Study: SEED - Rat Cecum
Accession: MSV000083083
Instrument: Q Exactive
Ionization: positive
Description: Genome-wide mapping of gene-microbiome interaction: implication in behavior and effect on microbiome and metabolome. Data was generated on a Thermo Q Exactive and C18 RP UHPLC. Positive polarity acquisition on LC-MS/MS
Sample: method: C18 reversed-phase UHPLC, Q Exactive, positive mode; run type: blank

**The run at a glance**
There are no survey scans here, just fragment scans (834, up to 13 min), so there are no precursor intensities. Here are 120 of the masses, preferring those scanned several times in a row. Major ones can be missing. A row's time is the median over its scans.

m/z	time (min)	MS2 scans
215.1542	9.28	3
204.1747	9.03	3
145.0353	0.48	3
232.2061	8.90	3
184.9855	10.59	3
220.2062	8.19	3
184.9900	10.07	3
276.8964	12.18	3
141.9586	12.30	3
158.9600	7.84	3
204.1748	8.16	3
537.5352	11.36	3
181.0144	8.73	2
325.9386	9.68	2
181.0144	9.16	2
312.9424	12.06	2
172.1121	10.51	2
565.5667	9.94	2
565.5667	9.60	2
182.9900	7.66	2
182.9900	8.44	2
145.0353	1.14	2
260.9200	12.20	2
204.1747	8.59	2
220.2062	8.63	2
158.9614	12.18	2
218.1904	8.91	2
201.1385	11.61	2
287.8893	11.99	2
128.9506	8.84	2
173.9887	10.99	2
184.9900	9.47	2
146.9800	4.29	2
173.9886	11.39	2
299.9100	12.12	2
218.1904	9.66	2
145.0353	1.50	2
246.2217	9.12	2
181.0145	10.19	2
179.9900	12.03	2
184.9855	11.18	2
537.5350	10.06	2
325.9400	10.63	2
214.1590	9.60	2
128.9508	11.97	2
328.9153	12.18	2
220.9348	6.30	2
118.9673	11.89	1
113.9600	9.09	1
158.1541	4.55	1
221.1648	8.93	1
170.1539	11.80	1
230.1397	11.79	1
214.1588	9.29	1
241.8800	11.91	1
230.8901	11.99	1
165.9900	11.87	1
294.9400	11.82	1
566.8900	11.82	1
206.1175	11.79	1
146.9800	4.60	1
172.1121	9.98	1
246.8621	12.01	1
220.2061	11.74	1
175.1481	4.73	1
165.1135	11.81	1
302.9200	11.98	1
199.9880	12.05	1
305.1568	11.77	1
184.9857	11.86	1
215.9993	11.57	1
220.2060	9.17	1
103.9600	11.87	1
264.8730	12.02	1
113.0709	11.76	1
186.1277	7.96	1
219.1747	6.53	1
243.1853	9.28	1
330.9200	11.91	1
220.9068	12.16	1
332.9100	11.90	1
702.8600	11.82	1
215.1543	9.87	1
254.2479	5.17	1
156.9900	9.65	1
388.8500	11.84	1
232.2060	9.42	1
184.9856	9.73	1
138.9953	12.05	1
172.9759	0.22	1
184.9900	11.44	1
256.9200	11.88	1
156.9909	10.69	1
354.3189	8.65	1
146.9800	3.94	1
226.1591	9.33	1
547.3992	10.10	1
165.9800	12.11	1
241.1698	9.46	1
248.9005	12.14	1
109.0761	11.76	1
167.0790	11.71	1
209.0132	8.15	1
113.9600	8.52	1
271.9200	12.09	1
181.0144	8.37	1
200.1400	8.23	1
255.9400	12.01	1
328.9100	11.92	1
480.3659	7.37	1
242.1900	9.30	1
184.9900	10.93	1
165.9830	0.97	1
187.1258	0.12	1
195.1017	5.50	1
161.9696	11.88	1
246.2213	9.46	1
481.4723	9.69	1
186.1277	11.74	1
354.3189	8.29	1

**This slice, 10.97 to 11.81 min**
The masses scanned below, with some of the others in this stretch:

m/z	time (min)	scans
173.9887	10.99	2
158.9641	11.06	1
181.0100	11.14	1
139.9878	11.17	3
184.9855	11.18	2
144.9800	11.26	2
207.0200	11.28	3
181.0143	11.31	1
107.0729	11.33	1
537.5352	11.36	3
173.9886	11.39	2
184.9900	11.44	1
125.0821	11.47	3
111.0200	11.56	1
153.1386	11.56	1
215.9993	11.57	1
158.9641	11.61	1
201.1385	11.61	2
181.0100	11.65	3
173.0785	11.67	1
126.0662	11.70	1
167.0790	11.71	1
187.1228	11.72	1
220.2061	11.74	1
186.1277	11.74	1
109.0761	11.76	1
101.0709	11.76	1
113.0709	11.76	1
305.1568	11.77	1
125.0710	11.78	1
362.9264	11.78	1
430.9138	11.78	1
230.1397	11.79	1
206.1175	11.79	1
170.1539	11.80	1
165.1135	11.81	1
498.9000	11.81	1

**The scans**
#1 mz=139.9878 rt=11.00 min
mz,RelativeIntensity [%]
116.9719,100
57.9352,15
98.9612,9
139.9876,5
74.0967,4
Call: Reads as inorganic or metal-containing ion.

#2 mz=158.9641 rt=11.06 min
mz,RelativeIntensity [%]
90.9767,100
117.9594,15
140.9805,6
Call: Reads as salt cluster ion. This scan alone may not settle the call.

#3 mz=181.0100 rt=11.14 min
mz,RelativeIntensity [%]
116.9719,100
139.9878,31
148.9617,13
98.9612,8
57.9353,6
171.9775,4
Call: Reads as inorganic or metal-containing ion.

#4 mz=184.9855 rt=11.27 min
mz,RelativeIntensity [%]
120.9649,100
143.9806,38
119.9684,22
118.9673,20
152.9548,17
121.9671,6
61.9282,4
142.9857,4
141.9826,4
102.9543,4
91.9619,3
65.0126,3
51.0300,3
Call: Reads as inorganic or metal-containing ion.

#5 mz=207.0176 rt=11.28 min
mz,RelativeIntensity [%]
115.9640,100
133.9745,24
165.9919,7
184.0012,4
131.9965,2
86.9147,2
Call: Reads as inorganic or metal-containing ion.

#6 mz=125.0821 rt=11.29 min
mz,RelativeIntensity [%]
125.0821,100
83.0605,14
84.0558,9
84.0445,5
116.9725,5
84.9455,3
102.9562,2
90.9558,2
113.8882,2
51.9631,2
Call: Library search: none. No confident formula.

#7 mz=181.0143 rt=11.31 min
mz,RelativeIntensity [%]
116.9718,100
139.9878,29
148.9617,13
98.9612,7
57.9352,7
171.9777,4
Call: Reads as inorganic or metal-containing ion.

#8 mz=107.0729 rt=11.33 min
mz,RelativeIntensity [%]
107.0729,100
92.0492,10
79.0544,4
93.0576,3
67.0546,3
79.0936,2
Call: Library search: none. No confident formula.

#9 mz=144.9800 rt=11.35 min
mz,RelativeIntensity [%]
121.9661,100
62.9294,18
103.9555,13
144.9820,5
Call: Reads as inorganic or metal-containing ion. This scan alone may not settle the call.

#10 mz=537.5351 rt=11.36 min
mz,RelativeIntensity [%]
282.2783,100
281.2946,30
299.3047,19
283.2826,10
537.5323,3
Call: [M+H]+ of C34H68N2O2; a weak lead is N-[2-(hexadecanoylamino)ethyl]hexadecanamide, CCCCCCCCCCCCCCCC(=O)NCCNC(=O)CCCCCCCCCCCCCCC or something close to it. Likely class: Fatty Acyls.
Annotated peaks: 281.2946 = C18H37N2+; 282.2783 = C18H36NO+; 299.3047 = C18H39N2O+; 537.5323 = C34H69N2O2+ precursor

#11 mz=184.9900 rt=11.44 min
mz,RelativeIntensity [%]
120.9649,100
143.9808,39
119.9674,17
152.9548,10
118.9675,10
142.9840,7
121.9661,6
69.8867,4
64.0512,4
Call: Reads as inorganic or metal-containing ion.

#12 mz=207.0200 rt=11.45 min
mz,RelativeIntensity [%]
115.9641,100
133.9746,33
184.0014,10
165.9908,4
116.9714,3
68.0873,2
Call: Reads as inorganic or metal-containing ion. This scan alone may not settle the call.

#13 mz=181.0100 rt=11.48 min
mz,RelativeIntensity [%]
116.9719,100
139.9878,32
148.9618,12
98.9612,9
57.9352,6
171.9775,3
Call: Reads as inorganic or metal-containing ion.

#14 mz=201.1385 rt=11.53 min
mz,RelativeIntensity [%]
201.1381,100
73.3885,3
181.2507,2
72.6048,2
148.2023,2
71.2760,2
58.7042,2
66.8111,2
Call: Best ion formula, uncertain: C13H17N2+. This scan alone may not settle the call.

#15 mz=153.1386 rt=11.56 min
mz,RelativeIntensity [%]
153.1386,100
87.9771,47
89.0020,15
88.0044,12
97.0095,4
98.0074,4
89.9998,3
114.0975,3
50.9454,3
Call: Best ion formula, uncertain: C9H17N2+. This scan alone may not settle the call.

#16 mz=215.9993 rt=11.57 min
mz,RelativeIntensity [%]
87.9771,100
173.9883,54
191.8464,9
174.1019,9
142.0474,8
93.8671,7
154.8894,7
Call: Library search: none. No confident formula. Neutral losses: C2H2O to 173.9883.

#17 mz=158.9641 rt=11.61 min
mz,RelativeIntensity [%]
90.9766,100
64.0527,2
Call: Reads as salt cluster ion. This scan alone may not settle the call.

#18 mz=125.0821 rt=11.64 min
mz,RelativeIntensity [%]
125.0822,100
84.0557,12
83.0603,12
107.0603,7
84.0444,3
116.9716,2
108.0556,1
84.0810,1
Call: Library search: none. No confident formula. Neutral losses: NH3 to 108.0556.

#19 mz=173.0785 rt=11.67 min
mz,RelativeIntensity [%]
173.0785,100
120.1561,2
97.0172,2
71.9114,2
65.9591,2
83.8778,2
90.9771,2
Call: Reads as inorganic or metal-containing ion. This scan alone may not settle the call.

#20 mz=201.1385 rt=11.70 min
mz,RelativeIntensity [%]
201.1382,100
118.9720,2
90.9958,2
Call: Best ion formula, uncertain: C13H17N2+. This scan alone may not settle the call.

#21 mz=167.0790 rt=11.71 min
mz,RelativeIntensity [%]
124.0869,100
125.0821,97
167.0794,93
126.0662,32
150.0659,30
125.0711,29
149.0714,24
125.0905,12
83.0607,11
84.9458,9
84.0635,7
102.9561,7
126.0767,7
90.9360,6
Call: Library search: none. No confident formula.

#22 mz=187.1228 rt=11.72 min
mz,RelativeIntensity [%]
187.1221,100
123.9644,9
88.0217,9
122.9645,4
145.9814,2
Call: Best ion formula, uncertain: C12H15N2+. This ion alone may not settle the call.

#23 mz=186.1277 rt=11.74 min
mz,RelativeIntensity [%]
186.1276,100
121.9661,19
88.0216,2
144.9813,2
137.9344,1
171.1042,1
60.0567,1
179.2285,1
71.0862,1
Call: Reads as inorganic or metal-containing ion.

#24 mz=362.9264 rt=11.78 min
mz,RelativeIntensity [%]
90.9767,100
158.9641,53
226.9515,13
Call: Reads as salt cluster ion.

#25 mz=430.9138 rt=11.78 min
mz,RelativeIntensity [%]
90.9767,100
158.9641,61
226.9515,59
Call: Reads as salt cluster ion.

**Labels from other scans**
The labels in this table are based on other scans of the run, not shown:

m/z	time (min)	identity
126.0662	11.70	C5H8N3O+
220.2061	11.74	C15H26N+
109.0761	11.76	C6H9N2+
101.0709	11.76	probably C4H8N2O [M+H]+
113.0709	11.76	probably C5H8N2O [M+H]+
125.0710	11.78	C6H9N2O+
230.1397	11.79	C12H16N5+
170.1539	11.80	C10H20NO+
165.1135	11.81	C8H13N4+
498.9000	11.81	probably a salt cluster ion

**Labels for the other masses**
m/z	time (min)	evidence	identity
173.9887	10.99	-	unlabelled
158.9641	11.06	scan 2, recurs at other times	probably a salt cluster ion (perhaps background, or a peak's tail)
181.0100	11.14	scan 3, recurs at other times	probably an inorganic or metal-containing ion (perhaps background, or a peak's tail)
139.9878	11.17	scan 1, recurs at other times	probably an inorganic or metal-containing ion (perhaps background, or a peak's tail)
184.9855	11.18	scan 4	probably an inorganic or metal-containing ion
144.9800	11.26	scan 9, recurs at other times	probably an inorganic or metal-containing ion (perhaps background, or a peak's tail)
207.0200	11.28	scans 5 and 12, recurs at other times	probably an inorganic or metal-containing ion (perhaps background, or a peak's tail)
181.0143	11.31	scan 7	probably an inorganic or metal-containing ion
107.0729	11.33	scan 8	unlabelled
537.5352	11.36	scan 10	tentatively N-[2-(hexadecanoylamino)ethyl]hexadecanamide or an isomer, C34H68N2O2 [M+H]+, usually a lab contaminant
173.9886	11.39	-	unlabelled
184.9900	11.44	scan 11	probably an inorganic or metal-containing ion
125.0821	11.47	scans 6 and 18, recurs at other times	unlabelled (perhaps background, or a peak's tail)
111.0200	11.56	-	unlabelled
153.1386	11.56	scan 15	tentatively C9H17N2+
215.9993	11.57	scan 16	unlabelled
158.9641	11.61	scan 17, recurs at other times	probably a salt cluster ion (perhaps background, or a peak's tail)
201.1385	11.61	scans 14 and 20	tentatively C13H17N2+
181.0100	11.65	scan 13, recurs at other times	probably an inorganic or metal-containing ion (perhaps background, or a peak's tail)
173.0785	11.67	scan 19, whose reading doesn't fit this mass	unlabelled
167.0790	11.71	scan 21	unlabelled
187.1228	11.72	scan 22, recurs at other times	tentatively C12H15N2+ (perhaps background, or a peak's tail)
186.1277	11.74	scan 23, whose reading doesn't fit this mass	unlabelled
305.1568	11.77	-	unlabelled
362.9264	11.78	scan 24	probably a salt cluster ion
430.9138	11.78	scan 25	probably a salt cluster ion
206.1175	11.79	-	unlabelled